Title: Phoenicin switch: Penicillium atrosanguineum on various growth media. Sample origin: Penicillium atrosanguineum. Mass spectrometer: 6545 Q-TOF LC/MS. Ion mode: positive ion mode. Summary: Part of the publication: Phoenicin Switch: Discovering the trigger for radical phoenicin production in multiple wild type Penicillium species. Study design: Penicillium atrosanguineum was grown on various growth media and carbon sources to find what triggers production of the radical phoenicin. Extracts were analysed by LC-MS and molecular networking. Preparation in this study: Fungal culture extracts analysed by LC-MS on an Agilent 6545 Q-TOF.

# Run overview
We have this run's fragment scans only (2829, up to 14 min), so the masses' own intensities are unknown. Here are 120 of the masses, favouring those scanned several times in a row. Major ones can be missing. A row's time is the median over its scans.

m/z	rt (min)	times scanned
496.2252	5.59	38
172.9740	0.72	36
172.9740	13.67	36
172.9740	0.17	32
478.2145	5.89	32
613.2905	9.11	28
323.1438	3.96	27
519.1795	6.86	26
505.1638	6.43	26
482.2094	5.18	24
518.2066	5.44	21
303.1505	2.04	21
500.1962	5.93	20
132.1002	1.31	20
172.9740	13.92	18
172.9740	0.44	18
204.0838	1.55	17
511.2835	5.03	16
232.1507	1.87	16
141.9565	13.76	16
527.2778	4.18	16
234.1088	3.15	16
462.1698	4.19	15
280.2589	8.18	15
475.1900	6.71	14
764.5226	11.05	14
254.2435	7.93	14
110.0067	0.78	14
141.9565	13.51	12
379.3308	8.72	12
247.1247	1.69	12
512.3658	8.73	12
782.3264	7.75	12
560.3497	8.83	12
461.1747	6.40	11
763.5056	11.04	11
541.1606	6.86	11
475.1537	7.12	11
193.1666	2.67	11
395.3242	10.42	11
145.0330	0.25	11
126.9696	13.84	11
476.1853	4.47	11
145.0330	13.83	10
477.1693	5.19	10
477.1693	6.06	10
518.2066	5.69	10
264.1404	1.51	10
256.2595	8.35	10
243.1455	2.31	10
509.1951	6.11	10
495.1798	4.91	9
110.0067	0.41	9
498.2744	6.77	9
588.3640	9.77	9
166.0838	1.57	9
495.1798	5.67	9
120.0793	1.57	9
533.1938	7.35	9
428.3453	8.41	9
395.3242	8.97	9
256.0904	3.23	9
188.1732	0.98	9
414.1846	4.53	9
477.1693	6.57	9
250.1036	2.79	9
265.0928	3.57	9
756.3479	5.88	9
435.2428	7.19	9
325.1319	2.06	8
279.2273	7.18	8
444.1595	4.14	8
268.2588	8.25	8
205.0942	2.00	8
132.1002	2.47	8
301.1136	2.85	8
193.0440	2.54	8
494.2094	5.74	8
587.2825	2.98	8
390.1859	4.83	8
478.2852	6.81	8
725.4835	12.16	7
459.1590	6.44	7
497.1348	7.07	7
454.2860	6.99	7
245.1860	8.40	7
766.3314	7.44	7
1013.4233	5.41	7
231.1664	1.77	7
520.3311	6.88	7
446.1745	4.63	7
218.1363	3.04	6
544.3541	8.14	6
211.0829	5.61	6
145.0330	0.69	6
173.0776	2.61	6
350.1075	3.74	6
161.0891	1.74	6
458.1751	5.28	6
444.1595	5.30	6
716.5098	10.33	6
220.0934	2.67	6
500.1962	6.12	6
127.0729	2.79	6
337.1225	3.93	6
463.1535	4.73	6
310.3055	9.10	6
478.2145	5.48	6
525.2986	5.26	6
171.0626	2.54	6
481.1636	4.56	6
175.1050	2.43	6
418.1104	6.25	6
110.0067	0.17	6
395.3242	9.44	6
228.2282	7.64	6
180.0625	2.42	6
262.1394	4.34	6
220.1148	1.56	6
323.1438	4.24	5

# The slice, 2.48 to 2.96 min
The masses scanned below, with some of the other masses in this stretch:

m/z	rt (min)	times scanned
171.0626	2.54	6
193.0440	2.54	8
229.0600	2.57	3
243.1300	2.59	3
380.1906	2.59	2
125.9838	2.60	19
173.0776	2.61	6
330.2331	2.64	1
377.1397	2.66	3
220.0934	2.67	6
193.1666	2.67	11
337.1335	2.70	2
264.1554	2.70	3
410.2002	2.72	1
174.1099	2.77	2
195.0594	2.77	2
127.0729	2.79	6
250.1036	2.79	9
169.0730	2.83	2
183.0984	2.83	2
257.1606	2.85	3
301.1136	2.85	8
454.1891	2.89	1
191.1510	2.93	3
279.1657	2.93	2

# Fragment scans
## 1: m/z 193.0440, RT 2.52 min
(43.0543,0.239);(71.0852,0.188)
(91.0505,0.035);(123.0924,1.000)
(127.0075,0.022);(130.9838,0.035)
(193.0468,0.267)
Unassigned.

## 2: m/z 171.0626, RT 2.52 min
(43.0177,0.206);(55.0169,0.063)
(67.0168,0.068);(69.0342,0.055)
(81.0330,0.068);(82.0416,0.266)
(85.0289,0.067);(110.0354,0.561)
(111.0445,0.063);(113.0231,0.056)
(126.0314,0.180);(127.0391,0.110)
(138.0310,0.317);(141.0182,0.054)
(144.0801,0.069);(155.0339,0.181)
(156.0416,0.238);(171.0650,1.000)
Ion C8H11O4+, likely [M+H]+ of C8H10O4; structure open.
Peak formulas, by exact mass: 43.0177 C2H3O+ | 55.0169 C3H3O+ | 67.0168 C4H3O+ | 69.0342 C4H5O+ | 81.0330 C5H5O+ (C3H6O3 lost) | 85.0289 C4H5O2+ (C4H6O2 lost) | 110.0354 C6H6O2+• | 111.0445 C6H7O2+ (C2H4O2 lost) | 113.0231 C5H5O3+ (C3H6O lost) | 126.0314 C6H6O3+• | 127.0391 C6H7O3+ (C2H4O lost) | 138.0310 C7H6O3+• | 141.0182 C6H5O4+ (C2H6 lost) | 155.0339 C7H7O4+ (CH4 lost) | 156.0416 C7H8O4+• | 171.0650 C8H11O4+ (precursor)

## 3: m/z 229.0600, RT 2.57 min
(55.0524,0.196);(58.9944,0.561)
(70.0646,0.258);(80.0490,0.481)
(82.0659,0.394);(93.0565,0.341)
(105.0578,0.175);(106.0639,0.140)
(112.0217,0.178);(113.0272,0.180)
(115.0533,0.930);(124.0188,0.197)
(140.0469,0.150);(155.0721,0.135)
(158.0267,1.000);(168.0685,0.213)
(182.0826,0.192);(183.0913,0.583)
Fragments with one fitting formula: 82.0659 C5H8N+, 80.0490 C5H6N+.

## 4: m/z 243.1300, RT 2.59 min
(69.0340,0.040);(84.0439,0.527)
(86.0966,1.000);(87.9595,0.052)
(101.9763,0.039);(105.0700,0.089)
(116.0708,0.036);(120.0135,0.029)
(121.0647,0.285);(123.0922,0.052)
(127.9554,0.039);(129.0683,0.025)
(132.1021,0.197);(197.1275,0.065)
Fragments with one fitting formula: 132.1021 C6H14NO2+, 86.0966 C5H12N+. Often a marker: 86.0966 (leucine or isoleucine immonium); isomers are possible.

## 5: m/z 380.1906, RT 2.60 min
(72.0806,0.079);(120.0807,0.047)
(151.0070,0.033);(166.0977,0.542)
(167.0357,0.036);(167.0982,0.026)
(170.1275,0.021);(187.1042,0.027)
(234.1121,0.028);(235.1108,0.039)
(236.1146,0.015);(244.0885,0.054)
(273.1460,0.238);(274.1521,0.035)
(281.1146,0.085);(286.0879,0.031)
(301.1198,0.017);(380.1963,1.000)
Fragments with one fitting formula: 120.0807 C8H10N+, 72.0806 C4H10N+.

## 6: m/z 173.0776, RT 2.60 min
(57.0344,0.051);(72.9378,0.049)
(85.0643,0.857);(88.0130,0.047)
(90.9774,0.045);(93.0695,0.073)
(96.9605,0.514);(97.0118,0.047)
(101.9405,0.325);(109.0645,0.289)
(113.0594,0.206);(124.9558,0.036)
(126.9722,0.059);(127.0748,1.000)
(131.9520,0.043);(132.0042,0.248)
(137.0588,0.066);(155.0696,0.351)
Ion C8H13O4+, likely [M+H]+ of C8H12O4; structure open.
Peak formulas, by exact mass: 57.0344 C3H5O+ | 85.0643 C5H9O+ (C3H4O3 lost) | 93.0695 C7H9+ (CH4O4 lost) | 109.0645 C7H9O+ (CH2O2 + H2O lost) | 113.0594 C6H9O2+ (C2H4O2 lost) | 127.0748 C7H11O2+ (CH2O2 lost) | 137.0588 C8H9O2+ (2 H2O lost) | 155.0696 C8H11O3+ (H2O lost)

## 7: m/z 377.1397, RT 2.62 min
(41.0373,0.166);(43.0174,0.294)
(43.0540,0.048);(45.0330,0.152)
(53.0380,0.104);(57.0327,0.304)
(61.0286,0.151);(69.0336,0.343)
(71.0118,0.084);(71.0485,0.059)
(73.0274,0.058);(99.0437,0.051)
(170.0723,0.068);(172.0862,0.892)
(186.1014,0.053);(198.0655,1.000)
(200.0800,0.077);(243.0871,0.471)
Fragments with one fitting formula: 172.0862 C10H10N3+, 73.0274 C3H5O2+, 71.0118 C3H3O2+, 61.0286 C2H5O2+, 57.0327 C3H5O+, 53.0380 C4H5+, 45.0330 C2H5O+, 43.0174 C2H3O+.

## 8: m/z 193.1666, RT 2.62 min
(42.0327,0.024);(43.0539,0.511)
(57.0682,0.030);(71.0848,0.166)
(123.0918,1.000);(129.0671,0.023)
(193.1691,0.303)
Ion C12H21N2+, likely [M+H]+ of C12H20N2; structure open.
Peak formulas, by exact mass: 43.0539 C3H7+ | 71.0848 C5H11+ | 123.0918 C7H11N2+ (C5H10 lost) | 193.1691 C12H21N2+ (precursor)

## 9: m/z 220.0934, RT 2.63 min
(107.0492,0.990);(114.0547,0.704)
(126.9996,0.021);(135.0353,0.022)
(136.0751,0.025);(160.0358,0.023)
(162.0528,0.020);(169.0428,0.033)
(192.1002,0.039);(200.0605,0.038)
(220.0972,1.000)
The ion is C12H14NO3+.
Peak formulas, by exact mass: 107.0492 C7H7O+ | 114.0547 C5H8NO2+ | 220.0972 C12H14NO3+ (precursor)

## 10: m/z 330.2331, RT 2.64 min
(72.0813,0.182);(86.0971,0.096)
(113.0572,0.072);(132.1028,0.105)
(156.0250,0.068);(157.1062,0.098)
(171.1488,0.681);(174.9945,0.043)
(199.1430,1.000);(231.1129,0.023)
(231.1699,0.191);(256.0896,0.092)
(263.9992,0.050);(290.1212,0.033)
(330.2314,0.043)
Fragments with one fitting formula: 86.0971 C5H12N+, 72.0813 C4H10N+.

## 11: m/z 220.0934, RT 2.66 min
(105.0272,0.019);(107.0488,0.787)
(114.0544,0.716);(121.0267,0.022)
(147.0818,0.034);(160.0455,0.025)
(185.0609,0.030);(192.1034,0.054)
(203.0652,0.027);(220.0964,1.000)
The ion is C12H14NO3+.
Peak formulas, by exact mass: 107.0488 C7H7O+ | 114.0544 C5H8NO2+ | 220.0964 C12H14NO3+ (precursor)

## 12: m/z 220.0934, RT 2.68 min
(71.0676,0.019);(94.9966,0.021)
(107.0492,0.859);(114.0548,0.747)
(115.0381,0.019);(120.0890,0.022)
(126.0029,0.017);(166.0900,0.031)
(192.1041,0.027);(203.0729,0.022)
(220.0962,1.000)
The ion is C12H14NO3+.
Peak formulas, by exact mass: 107.0492 C7H7O+ | 114.0548 C5H8NO2+ | 220.0962 C12H14NO3+ (precursor)

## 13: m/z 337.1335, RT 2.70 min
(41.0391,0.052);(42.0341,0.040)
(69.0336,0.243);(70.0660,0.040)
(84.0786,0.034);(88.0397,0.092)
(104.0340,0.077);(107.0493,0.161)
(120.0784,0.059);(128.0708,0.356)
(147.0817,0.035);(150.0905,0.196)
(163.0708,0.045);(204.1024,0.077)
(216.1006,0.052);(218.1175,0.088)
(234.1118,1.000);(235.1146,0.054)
Fragments with one fitting formula: 128.0708 C6H10NO2+, 107.0493 C7H7O+, 104.0340 C3H6NO3+, 88.0397 C3H6NO2+, 41.0391 C3H5+.

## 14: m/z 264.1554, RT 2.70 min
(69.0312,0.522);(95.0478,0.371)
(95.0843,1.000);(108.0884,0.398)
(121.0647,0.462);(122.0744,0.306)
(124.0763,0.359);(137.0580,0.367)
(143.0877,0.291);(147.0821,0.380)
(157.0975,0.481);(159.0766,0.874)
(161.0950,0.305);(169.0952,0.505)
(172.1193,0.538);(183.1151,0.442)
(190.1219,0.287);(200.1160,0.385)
Unknown.

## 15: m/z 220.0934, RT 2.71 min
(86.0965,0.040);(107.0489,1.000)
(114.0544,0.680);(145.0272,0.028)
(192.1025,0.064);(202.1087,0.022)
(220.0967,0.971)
The ion is C12H14NO3+.
Peak formulas, by exact mass: 107.0489 C7H7O+ | 114.0544 C5H8NO2+ | 192.1025 C11H14NO2+ (CO lost) | 220.0967 C12H14NO3+ (precursor)

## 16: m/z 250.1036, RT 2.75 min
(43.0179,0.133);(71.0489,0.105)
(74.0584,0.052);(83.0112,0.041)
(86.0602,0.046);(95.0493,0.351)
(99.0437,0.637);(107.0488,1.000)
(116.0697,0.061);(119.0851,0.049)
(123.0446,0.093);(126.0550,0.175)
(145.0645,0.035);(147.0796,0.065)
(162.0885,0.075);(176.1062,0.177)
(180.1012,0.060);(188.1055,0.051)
Ranked ion formulas (unconfirmed): C11H15F3NO2+ 0.88. If right, neutral C11H14F3NO2, [M+H]+. If C11H15F3NO2+: peaks explained: 180.1012 C10H14NO2+, 176.1062 C11H14NO+, 147.0796 C10H11O+, 126.0550 C6H8NO2+, 123.0446 C7H7O2+, 119.0851 C9H11+, 116.0697 C5H10NO2+, 107.0488 C7H7O+, 99.0437 C5H7O2+, 86.0602 C4H8NO+, 83.0112 C2H2F3+, 71.0489 C4H7O+, 43.0179 C2H3O+.

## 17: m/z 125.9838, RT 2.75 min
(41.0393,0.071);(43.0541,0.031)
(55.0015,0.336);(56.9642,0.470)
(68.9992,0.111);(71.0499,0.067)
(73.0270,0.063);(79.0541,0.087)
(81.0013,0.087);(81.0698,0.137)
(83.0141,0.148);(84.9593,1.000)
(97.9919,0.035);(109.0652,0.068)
Reads as inorganic or metal-containing ion. This scan alone may not settle the call.

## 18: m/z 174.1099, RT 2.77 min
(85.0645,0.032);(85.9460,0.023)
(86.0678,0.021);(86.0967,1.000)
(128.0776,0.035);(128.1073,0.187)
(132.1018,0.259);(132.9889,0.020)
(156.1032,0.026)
The ion is C8H16NO3+.
Peak formulas, by exact mass: 86.0967 C5H12N+ (C3H4O3 lost) | 128.1073 C7H14NO+ (CH2O2 lost) | 132.1018 C6H14NO2+ (C2H2O lost)
Ranked candidates for C8H15NO3 [M+H]+: N-acetyl-l-leucine, CC(=O)NC(CC(C)C)C(=O)O (0.18) | N-Acetyl-allo-isoleucine, CCC(C)C(NC(C)=O)C(=O)O (0.07) | other (0.75)

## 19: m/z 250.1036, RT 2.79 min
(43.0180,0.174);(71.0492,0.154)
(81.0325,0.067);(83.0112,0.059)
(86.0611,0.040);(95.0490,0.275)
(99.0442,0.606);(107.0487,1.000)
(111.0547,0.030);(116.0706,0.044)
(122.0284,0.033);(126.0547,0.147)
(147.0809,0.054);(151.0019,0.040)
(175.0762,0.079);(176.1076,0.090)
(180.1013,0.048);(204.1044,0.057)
Ion C11H15F3NO2+; neutral C11H14F3NO2, RDBE 4; structure open.
Peak formulas, by exact mass: 43.0180 C2H3O+ | 71.0492 C4H7O+ | 81.0325 C5H5O+ | 83.0112 C2H2F3+ | 99.0442 C5H7O2+ | 107.0487 C7H7O+ | 116.0706 C5H10NO2+ | 126.0547 C6H8NO2+ | 180.1013 C10H14NO2+ (CHF3 lost)

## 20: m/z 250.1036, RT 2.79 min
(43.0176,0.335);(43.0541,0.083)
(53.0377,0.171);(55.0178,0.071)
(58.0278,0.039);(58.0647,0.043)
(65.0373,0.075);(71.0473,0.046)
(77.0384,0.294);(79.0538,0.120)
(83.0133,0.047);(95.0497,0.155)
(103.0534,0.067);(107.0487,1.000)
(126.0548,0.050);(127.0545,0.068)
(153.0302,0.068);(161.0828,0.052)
Formula C11H14F3NO2 ([M+H]+), rings plus double bonds: 4. No structure assigned.
Peak formulas, by exact mass: 43.0176 C2H3O+ | 43.0541 C3H7+ | 53.0377 C4H5+ | 55.0178 C3H3O+ | 58.0647 C3H8N+ | 77.0384 C6H5+ | 79.0538 C6H7+ | 83.0133 C4H3O2+ | 103.0534 C8H7+ | 107.0487 C7H7O+ | 126.0548 C6H8NO2+

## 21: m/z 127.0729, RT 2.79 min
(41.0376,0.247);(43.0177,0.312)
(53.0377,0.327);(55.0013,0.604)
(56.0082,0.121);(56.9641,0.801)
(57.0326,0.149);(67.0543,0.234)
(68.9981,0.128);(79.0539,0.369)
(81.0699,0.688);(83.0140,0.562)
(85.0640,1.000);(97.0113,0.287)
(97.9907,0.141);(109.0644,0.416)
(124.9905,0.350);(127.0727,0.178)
Ion C7H11O2+, likely [M+H]+ of C7H10O2; structure open.
Peak formulas, by exact mass: 41.0376 C3H5+ (C4H6O2 lost) | 43.0177 C2H3O+ (C5H8O lost) | 53.0377 C4H5+ (C3H6O2 lost) | 57.0326 C3H5O+ (C4H6O lost) | 67.0543 C5H7+ (C2H4O2 lost) | 79.0539 C6H7+ (CH4O2 lost) | 81.0699 C6H9+ (CH2O2 lost) | 85.0640 C5H9O+ (C2H2O lost) | 109.0644 C7H9O+ (H2O lost)

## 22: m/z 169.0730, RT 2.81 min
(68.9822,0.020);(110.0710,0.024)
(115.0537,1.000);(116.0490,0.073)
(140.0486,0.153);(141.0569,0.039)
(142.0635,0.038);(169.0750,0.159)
Fragments with one fitting formula: 116.0490 C8H6N+, 115.0537 C9H7+.

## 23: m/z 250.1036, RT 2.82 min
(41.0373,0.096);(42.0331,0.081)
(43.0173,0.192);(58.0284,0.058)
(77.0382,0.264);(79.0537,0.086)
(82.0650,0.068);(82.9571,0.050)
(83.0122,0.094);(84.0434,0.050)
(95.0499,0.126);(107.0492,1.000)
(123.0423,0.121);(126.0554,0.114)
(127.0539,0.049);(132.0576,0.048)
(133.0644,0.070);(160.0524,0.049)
Formula only (level 4): C11H14F3NO2, [M+H]+.
Peak formulas, by exact mass: 42.0331 C2H4N+ | 43.0173 C2H3O+ | 58.0284 C2H4NO+ | 77.0382 C6H5+ | 79.0537 C6H7+ | 82.0650 C5H8N+ | 83.0122 C4H3O2+ | 84.0434 C4H6NO+ | 123.0423 C5H6F3+ | 126.0554 C6H8NO2+ | 127.0539 C10H7+ | 133.0644 C9H9O+

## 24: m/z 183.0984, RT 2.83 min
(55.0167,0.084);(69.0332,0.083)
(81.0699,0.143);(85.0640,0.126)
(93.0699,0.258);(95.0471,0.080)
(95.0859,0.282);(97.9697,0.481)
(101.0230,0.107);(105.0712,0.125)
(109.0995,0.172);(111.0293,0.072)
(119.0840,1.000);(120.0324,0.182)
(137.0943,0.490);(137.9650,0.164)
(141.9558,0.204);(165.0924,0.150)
Precursor loses CH2O2 to 137.0943, C2H2O3 to 109.0995.

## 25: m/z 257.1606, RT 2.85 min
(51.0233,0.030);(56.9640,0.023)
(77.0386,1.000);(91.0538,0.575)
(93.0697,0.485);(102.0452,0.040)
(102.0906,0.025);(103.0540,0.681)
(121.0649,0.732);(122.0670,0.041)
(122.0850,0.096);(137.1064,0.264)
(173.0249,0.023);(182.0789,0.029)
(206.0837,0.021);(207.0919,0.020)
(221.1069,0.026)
Ranked ion formulas (unconfirmed): C11H21N4O3+ 0.25. Fragments with one fitting formula: 137.1064 C8H13N2+, 103.0540 C8H7+, 93.0697 C7H9+, 91.0538 C7H7+, 77.0386 C6H5+. Often a marker: 91.0538 (benzyl or tropylium); isomers are possible.

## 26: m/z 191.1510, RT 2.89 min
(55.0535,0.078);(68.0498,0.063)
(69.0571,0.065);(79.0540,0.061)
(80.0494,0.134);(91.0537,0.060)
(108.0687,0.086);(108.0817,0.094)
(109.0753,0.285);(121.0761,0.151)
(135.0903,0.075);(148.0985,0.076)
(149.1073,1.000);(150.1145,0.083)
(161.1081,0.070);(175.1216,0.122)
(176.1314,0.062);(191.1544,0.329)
Ion C12H19N2+, likely [M+H]+ of C12H18N2; structure open.
Peak formulas, by exact mass: 55.0535 C4H7+ | 68.0498 C4H6N+ | 79.0540 C6H7+ | 80.0494 C5H6N+ | 91.0537 C7H7+ | 109.0753 C6H9N2+ (C6H10 lost) | 121.0761 C7H9N2+ (C5H10 lost) | 149.1073 C9H13N2+ (C3H6 lost) | 161.1081 C10H13N2+ (C2H6 lost) | 175.1216 C11H15N2+ (CH4 lost) | 191.1544 C12H19N2+ (precursor)

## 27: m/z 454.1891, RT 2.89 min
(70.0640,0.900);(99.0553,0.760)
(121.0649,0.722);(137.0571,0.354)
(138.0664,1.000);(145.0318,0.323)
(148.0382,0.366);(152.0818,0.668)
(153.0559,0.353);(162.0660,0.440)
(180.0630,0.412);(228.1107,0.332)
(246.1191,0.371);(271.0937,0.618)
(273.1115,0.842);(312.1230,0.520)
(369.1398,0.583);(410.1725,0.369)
Fragments with one fitting formula: 121.0649 C8H9O+, 99.0553 C4H7N2O+, 70.0640 C4H8N+. Often a marker: 70.0640 (proline immonium); isomers are possible.

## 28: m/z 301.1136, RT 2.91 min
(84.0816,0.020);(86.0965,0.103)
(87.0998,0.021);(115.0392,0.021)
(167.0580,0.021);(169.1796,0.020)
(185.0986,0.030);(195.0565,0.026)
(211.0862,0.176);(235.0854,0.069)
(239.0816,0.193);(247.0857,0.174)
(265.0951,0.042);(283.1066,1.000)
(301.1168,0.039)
Ranked ion formulas (unconfirmed): C14H18N2NaO4+ 0.10. Fragments with one fitting formula: 86.0965 C5H12N+.

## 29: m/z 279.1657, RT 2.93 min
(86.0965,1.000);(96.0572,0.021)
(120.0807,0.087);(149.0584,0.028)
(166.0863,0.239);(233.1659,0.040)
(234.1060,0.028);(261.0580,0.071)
Ranked ion formulas (unconfirmed): C10H23N4O5+ 0.30. Fragments with one fitting formula: 86.0965 C5H12N+. Often a marker: 86.0965 (leucine or isoleucine immonium); isomers are possible.

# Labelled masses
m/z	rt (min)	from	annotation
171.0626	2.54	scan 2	probably C8H10O4 [M+H]+
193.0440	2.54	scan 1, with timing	probably [M+Na]+ of the molecule that gives 171.0626 (C8H10O4)
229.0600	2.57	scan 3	unassigned
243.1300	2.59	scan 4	unassigned
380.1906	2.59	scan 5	unassigned
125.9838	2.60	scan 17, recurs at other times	probably an inorganic or metal-containing ion (perhaps background, or a peak's tail)
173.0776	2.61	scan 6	probably C8H12O4 [M+H]+
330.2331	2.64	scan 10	unassigned
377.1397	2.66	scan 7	unassigned
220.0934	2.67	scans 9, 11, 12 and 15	C12H14NO3+
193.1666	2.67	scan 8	probably C12H20N2 [M+H]+
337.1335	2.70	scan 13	unassigned
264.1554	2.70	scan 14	unassigned
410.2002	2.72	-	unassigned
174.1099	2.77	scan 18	C8H16NO3+
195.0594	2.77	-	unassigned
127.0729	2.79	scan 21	probably C7H10O2 [M+H]+
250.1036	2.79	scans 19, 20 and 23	probably C11H14F3NO2 [M+H]+
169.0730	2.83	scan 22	unassigned
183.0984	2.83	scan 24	unassigned
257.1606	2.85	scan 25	unassigned
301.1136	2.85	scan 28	unassigned
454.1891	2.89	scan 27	unassigned
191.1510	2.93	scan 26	probably C12H18N2 [M+H]+
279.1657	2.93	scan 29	unassigned

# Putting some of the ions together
- At 2.54 min, 2 masses probably come from one molecule, C8H10O4: 171.0626 [M+H]+ and 193.0440 [M+Na]+.